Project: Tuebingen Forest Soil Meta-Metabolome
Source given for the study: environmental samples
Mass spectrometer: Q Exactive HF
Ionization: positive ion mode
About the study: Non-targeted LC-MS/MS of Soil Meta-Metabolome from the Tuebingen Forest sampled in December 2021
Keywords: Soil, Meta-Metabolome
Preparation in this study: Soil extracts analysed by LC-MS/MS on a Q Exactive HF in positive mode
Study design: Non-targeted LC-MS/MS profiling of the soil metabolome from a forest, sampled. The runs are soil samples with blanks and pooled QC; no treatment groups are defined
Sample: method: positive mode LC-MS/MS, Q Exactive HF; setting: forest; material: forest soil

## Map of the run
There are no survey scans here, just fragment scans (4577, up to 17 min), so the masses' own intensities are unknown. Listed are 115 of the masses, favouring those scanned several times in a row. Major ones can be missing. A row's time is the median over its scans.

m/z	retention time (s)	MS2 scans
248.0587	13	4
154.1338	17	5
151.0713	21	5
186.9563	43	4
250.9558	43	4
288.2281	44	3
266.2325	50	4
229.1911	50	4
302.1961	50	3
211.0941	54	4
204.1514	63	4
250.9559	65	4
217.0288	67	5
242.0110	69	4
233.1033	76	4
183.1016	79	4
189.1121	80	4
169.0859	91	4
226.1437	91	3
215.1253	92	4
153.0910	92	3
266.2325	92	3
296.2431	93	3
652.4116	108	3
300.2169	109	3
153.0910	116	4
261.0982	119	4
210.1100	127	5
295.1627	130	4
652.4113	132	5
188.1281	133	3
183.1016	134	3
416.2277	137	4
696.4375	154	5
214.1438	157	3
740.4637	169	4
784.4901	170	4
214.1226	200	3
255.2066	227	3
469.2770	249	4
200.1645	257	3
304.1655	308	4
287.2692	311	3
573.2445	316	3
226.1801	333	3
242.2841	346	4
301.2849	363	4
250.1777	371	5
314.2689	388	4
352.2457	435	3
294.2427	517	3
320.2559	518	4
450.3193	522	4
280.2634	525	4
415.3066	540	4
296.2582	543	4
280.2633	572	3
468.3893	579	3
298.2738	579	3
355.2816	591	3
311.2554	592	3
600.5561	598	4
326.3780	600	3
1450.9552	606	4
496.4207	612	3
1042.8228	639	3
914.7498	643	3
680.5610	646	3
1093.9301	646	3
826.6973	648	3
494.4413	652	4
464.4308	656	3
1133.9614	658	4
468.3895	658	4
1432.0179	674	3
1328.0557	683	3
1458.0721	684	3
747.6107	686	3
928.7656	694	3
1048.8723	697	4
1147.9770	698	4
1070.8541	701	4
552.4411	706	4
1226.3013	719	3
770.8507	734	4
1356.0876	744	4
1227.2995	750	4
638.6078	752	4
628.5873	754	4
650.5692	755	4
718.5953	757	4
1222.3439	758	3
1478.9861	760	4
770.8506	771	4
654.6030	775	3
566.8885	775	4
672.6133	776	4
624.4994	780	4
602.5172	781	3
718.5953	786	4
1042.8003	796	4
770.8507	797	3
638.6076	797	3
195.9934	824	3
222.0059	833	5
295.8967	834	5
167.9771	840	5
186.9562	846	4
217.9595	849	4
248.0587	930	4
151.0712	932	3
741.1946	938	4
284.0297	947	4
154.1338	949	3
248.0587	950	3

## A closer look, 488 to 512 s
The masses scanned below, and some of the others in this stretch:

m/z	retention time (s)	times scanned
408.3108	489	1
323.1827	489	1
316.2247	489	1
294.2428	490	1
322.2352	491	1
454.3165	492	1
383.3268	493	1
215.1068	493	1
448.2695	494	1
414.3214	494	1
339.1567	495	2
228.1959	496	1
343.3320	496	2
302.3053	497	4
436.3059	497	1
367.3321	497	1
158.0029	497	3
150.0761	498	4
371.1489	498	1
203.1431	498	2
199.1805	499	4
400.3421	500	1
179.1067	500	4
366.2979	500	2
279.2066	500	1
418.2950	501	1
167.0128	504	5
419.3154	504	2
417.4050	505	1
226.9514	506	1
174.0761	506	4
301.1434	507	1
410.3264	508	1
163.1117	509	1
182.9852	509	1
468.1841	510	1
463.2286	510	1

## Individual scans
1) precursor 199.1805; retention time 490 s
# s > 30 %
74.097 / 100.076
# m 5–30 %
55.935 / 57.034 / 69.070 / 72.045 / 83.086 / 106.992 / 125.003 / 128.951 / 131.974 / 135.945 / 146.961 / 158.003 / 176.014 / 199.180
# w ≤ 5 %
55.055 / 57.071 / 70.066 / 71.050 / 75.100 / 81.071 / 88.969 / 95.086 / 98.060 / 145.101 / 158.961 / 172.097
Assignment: C11H23N2O+; most likely C11H22N2O as [M+H]+. No structure assigned. Estimated probability 0.95.
Assigned peaks: m/z 199.180 C11H23N2O+ (precursor); m/z 100.076 C5H10NO+; m/z 95.086 C7H11+; m/z 83.086 C6H11+; m/z 74.097 C4H12N+; m/z 72.045 C3H6NO+; m/z 69.070 C5H9+; m/z 57.034 C3H5O+
Structure candidates for C11H22N2O [M+H]+, most likely first: 45% 3-cyclohexyl-1,1-diethylurea, CCN(CC)C(=O)NC1CCCCC1; 55% none of these

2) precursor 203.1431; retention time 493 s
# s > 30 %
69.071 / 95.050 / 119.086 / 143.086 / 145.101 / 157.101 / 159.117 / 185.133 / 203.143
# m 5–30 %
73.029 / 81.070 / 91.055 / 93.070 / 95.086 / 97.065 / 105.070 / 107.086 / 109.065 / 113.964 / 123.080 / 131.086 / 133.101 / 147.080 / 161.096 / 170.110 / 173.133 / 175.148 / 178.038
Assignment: Ion formula C14H19O+; adduct and structure open. Estimated probability 1.00.
Assigned peaks: m/z 203.143 C14H19O+ (precursor); m/z 185.133 C14H17+; m/z 175.148 C13H19+; m/z 173.133 C13H17+; m/z 170.110 C13H14+•; m/z 161.096 C11H13O+; m/z 159.117 C12H15+; m/z 157.101 C12H13+; m/z 147.080 C10H11O+; m/z 145.101 C11H13+; m/z 143.086 C11H11+; m/z 133.101 C10H13+; m/z 131.086 C10H11+; m/z 123.080 C8H11O+; m/z 119.086 C9H11+; m/z 109.065 C7H9O+; m/z 107.086 C8H11+; m/z 105.070 C8H9+; m/z 97.065 C6H9O+; m/z 95.086 C7H11+; m/z 95.050 C6H7O+; m/z 93.070 C7H9+; m/z 91.055 C7H7+; m/z 81.070 C6H9+; m/z 69.071 C5H9+

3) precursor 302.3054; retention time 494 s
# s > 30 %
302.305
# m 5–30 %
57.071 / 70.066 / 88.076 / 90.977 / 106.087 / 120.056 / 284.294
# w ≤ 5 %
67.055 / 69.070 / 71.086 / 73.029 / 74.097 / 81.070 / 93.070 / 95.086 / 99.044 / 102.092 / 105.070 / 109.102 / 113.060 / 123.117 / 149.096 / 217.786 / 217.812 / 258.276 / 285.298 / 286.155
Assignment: Ion formula C18H40NO2+; adduct and structure open. Estimated probability 1.00.
Assigned peaks: m/z 302.305 C18H40NO2+ (precursor); m/z 123.117 C9H15+; m/z 109.102 C8H13+; m/z 95.086 C7H11+; m/z 93.070 C7H9+; m/z 81.070 C6H9+; m/z 73.029 C3H5O2+; m/z 71.086 C5H11+; m/z 69.070 C5H9+; m/z 67.055 C5H7+; m/z 57.071 C4H9+

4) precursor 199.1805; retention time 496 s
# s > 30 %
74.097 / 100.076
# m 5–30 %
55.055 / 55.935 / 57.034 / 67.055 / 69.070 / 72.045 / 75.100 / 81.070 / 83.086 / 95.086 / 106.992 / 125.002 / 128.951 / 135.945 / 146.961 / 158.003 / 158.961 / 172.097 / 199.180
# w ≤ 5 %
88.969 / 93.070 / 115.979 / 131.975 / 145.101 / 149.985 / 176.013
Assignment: C11H23N2O+; most likely C11H22N2O as [M+H]+. No structure assigned. Estimated probability 0.95. Likely class: Organic carbonic acids and derivatives.
Assigned peaks: m/z 199.180 C11H23N2O+ (precursor); m/z 100.076 C5H10NO+; m/z 95.086 C7H11+; m/z 83.086 C6H11+; m/z 81.070 C6H9+; m/z 74.097 C4H12N+; m/z 72.045 C3H6NO+; m/z 69.070 C5H9+; m/z 67.055 C5H7+; m/z 57.034 C3H5O+; m/z 55.055 C4H7+
Structure candidates for C11H22N2O [M+H]+, most likely first: 45% 3-cyclohexyl-1,1-diethylurea, CCN(CC)C(=O)NC1CCCCC1; 55% none of these

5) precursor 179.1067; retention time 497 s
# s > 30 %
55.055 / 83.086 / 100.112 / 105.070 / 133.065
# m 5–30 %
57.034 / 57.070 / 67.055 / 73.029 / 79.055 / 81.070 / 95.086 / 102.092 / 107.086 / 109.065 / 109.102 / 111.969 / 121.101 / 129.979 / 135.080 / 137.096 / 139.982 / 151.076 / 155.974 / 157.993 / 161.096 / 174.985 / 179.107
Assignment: C11H15O2+; most likely C11H14O2 as [M+H]+. No structure assigned. Estimated probability 0.77.
Assigned peaks: m/z 179.107 C11H15O2+ (precursor); m/z 161.096 C11H13O+; m/z 151.076 C9H11O2+; m/z 137.096 C9H13O+; m/z 135.080 C9H11O+; m/z 133.065 C9H9O+; m/z 121.101 C9H13+; m/z 109.102 C8H13+; m/z 109.065 C7H9O+; m/z 107.086 C8H11+; m/z 105.070 C8H9+; m/z 95.086 C7H11+; m/z 83.086 C6H11+; m/z 81.070 C6H9+; m/z 79.055 C6H7+; m/z 73.029 C3H5O2+; m/z 67.055 C5H7+; m/z 57.070 C4H9+; m/z 57.034 C3H5O+; m/z 55.055 C4H7+

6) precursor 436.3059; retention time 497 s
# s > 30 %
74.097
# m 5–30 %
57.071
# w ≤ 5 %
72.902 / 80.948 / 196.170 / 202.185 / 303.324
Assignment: Ion formula probably C25H42NO5+. This scan alone may not settle the call. Estimated probability 0.77.
Assigned peaks: m/z 74.097 C4H12N+; m/z 57.071 C4H9+

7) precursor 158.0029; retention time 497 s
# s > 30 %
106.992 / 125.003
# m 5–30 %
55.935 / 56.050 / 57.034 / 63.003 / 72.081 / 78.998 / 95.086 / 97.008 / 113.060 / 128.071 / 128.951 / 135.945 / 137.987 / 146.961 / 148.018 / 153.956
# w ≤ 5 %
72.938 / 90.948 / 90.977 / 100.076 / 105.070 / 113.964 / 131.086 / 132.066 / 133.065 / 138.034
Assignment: Unassigned.

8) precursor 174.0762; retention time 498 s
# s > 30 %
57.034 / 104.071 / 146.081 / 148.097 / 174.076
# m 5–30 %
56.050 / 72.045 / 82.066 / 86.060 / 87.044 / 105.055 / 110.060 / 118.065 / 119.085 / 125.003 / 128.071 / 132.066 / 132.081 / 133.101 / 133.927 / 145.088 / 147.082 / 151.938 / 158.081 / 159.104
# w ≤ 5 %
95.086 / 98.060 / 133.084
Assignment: Ion formula C7H12NO4+; adduct and structure open. Estimated probability 0.98.
Assigned peaks: m/z 174.076 C7H12NO4+ (precursor); m/z 146.081 C6H12NO3+; m/z 132.066 C5H10NO3+; m/z 128.071 C6H10NO2+; m/z 110.060 C6H8NO+; m/z 105.055 C4H9O3+; m/z 104.071 C4H10NO2+; m/z 98.060 C5H8NO+; m/z 87.044 C4H7O2+; m/z 86.060 C4H8NO+; m/z 82.066 C5H8N+; m/z 72.045 C3H6NO+; m/z 57.034 C3H5O+; m/z 56.050 C3H6N+

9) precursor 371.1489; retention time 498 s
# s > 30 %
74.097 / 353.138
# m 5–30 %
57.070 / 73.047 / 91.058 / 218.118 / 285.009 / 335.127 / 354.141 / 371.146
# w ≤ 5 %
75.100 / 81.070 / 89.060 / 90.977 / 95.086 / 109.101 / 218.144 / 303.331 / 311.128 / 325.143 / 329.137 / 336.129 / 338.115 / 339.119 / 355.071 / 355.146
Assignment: Ion formula probably C21H23O6+. Some main peaks are unassigned, so the spectrum may be mixed.

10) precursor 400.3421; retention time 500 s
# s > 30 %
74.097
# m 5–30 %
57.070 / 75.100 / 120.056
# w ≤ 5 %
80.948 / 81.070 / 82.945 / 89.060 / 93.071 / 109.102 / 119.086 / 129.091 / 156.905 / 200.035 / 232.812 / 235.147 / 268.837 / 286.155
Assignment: Ion formula C23H46NO4+; adduct and structure open. Estimated probability 0.98.
Assigned peaks: m/z 74.097 C4H12N+; m/z 57.070 C4H9+

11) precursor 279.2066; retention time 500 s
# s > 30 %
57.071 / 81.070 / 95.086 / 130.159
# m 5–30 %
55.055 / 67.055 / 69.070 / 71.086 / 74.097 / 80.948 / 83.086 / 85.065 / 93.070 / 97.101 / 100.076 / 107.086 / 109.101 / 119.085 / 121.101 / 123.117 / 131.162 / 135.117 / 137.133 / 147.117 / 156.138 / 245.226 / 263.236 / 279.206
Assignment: Ion formula probably C16H27N2O2+. Estimated probability 0.54.
Assigned peaks: m/z 279.206 C16H27N2O2+ (precursor); m/z 156.138 C9H18NO+; m/z 147.117 C11H15+; m/z 137.133 C10H17+; m/z 135.117 C10H15+; m/z 130.159 C8H20N+; m/z 123.117 C9H15+; m/z 121.101 C9H13+; m/z 119.085 C9H11+; m/z 109.101 C8H13+; m/z 107.086 C8H11+; m/z 100.076 C5H10NO+; m/z 97.101 C7H13+; m/z 95.086 C7H11+; m/z 93.070 C7H9+; m/z 85.065 C5H9O+; m/z 83.086 C6H11+; m/z 81.070 C6H9+; m/z 74.097 C4H12N+; m/z 71.086 C5H11+; m/z 69.070 C5H9+; m/z 67.055 C5H7+; m/z 57.071 C4H9+; m/z 55.055 C4H7+

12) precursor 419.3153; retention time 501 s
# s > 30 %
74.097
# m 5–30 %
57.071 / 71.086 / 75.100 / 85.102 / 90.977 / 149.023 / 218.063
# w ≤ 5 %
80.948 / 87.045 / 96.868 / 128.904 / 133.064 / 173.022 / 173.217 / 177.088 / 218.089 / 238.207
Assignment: Ion formula probably C26H43O4+. The call may need more than this one scan. Some main peaks are unassigned, so the spectrum may be mixed.

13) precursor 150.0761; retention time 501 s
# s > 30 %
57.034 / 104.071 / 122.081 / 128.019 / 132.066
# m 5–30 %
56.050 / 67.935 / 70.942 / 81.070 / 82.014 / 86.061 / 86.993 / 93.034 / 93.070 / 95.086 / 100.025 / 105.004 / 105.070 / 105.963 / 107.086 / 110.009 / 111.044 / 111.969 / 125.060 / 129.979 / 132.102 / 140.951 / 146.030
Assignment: C5H12NO4+; most likely C5H11NO4 as [M+H]+. No structure assigned. Some main peaks are unassigned, so the spectrum may be mixed.

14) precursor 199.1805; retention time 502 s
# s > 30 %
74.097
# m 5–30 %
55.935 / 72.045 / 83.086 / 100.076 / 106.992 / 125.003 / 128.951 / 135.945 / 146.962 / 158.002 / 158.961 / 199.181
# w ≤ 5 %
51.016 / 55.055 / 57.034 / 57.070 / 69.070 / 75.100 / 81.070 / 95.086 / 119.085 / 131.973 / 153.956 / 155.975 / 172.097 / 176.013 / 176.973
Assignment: C11H23N2O+; most likely C11H22N2O as [M+H]+. No structure assigned. Estimated probability 0.96. Likely class: Organic carbonic acids and derivatives.
Assigned peaks: m/z 199.181 C11H23N2O+ (precursor); m/z 100.076 C5H10NO+; m/z 83.086 C6H11+; m/z 74.097 C4H12N+; m/z 72.045 C3H6NO+; m/z 69.070 C5H9+; m/z 57.034 C3H5O+
Structure candidates for C11H22N2O [M+H]+, most likely first: 45% 3-cyclohexyl-1,1-diethylurea, CCN(CC)C(=O)NC1CCCCC1; 55% none of these

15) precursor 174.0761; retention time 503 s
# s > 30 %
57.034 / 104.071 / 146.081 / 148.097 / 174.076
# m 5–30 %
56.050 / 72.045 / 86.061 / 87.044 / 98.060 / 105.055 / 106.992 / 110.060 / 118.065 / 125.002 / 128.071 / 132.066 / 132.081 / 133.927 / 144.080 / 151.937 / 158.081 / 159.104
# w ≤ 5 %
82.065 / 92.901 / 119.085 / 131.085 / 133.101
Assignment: Ion formula C7H12NO4+; adduct and structure open. Estimated probability 0.98.
Assigned peaks: m/z 174.076 C7H12NO4+ (precursor); m/z 146.081 C6H12NO3+; m/z 132.066 C5H10NO3+; m/z 128.071 C6H10NO2+; m/z 110.060 C6H8NO+; m/z 105.055 C4H9O3+; m/z 104.071 C4H10NO2+; m/z 98.060 C5H8NO+; m/z 87.044 C4H7O2+; m/z 86.061 C4H8NO+; m/z 82.065 C5H8N+; m/z 72.045 C3H6NO+; m/z 57.034 C3H5O+; m/z 56.050 C3H6N+

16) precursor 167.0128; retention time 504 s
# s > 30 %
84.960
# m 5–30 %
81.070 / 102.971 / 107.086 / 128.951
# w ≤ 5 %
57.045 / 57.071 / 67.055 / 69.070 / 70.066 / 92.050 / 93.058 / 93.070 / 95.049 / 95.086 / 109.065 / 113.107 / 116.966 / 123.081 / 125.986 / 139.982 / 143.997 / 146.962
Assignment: Likely inorganic or metal-containing ion. This scan alone may not settle the call. Estimated probability 0.78.

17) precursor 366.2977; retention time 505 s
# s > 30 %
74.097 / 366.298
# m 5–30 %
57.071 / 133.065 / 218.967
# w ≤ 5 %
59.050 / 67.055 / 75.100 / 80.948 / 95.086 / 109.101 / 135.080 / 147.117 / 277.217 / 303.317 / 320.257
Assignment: Ion formula C20H41NNaO3+; adduct and structure open. This ion alone may not settle the call. Estimated probability 0.91.
Assigned peaks: m/z 366.298 C20H41NNaO3+ (precursor); m/z 320.257 C18H35NNaO2+; m/z 74.097 C4H12N+; m/z 57.071 C4H9+

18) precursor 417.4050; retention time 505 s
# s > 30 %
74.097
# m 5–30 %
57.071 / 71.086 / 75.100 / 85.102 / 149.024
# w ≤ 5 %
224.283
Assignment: Formula candidates: C24H53N2O3+, score 0.60. If right, neutral C24H52N2O3, [M+H]+. Assuming C24H53N2O3+: assigned product ions: 85.102 C6H13+, 74.097 C4H12N+, 71.086 C5H11+, 57.071 C4H9+.

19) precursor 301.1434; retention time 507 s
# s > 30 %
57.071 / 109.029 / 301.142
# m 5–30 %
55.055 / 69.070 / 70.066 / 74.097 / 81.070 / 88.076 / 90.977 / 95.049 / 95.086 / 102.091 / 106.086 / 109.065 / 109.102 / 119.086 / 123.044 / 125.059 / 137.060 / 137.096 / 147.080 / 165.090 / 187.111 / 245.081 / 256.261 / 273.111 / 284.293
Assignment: Ion formula probably C18H21O4+. Estimated probability 0.80.
Assigned peaks: m/z 301.142 C18H21O4+ (precursor); m/z 147.080 C10H11O+; m/z 137.096 C9H13O+; m/z 137.060 C8H9O2+; m/z 123.044 C7H7O2+; m/z 119.086 C9H11+; m/z 109.102 C8H13+; m/z 109.065 C7H9O+; m/z 109.029 C6H5O2+; m/z 95.086 C7H11+; m/z 95.049 C6H7O+; m/z 81.070 C6H9+; m/z 69.070 C5H9+; m/z 57.071 C4H9+; m/z 55.055 C4H7+

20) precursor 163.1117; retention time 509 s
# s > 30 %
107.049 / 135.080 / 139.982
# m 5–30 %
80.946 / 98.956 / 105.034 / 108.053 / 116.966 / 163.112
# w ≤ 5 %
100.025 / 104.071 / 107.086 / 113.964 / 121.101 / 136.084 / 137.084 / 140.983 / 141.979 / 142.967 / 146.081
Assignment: Ion formula C11H15O+; adduct and structure open. Estimated probability 0.99.
Assigned peaks: m/z 163.112 C11H15O+ (precursor); m/z 135.080 C9H11O+; m/z 107.049 C7H7O+; m/z 105.034 C7H5O+

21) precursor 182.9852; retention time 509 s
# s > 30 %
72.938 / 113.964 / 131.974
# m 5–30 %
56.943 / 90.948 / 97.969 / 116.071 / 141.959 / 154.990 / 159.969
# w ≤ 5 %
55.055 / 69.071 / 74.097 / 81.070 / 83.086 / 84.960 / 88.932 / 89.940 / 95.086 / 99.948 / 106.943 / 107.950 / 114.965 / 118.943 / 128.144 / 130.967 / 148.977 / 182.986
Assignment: Likely inorganic or metal-containing ion. Estimated probability 0.80.

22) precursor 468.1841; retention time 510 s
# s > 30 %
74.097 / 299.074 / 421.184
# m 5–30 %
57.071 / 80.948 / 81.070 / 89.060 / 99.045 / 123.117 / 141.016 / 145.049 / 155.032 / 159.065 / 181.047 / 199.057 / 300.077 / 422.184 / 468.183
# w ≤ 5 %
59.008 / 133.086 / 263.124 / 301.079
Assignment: Low-mass fragments fit 123.117 C9H15+, 99.045 C5H7O2+, 89.060 C4H9O2+, 81.070 C6H9+, 74.097 C4H12N+, 57.071 C4H9+.

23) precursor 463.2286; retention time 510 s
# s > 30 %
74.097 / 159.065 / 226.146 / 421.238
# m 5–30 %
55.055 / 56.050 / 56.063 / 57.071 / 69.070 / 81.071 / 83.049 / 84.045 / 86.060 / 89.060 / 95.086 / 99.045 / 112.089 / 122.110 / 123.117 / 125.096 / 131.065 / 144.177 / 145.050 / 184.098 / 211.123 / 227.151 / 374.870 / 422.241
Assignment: Low-mass fragments fit 125.096 C8H13O+, 123.117 C9H15+, 95.086 C7H11+, 89.060 C4H9O2+, 86.060 C4H8NO+, 84.045 C4H6NO+, 83.049 C5H7O+, 74.097 C4H12N+, 69.070 C5H9+, 57.071 C4H9+, 56.050 C3H6N+, 55.055 C4H7+. Commonly read as 84.045 (glutamate or glutamine fragment), though other structures fit.

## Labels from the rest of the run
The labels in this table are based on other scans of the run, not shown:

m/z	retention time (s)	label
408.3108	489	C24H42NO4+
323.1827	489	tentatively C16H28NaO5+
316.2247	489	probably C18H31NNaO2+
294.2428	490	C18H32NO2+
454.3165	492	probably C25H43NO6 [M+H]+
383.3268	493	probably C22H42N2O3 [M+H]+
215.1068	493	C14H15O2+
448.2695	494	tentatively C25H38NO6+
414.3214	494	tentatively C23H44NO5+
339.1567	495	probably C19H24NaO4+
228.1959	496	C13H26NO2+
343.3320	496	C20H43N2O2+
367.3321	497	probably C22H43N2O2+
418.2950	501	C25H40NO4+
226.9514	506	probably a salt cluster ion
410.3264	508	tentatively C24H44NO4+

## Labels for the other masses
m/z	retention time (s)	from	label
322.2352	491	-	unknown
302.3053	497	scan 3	C18H40NO2+
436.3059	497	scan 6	tentatively C25H42NO5+
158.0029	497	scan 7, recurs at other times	unknown (perhaps background, or a peak's tail)
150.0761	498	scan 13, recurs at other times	probably C5H11NO4 [M+H]+ (the spectrum may be mixed) (perhaps background, or a peak's tail)
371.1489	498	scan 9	tentatively C21H23O6+ (the spectrum may be mixed)
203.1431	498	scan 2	C14H19O+
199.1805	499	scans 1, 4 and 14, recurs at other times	probably C11H22N2O [M+H]+ (perhaps background, or a peak's tail)
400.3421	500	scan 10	C23H46NO4+
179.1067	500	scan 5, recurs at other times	probably C11H14O2 [M+H]+ (perhaps background, or a peak's tail)
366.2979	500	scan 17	probably C20H41NNaO3+
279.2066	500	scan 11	tentatively C16H27N2O2+
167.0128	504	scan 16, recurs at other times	probably an inorganic or metal-containing ion (perhaps background, or a peak's tail)
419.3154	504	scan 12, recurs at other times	tentatively C26H43O4+ (the spectrum may be mixed) (perhaps background, or a peak's tail)
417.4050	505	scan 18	unknown
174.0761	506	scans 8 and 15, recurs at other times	C7H12NO4+ (perhaps background, or a peak's tail)
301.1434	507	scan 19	tentatively C18H21O4+
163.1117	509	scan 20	C11H15O+
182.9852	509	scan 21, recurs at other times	probably an inorganic or metal-containing ion (perhaps background, or a peak's tail)
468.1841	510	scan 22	unknown
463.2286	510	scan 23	unknown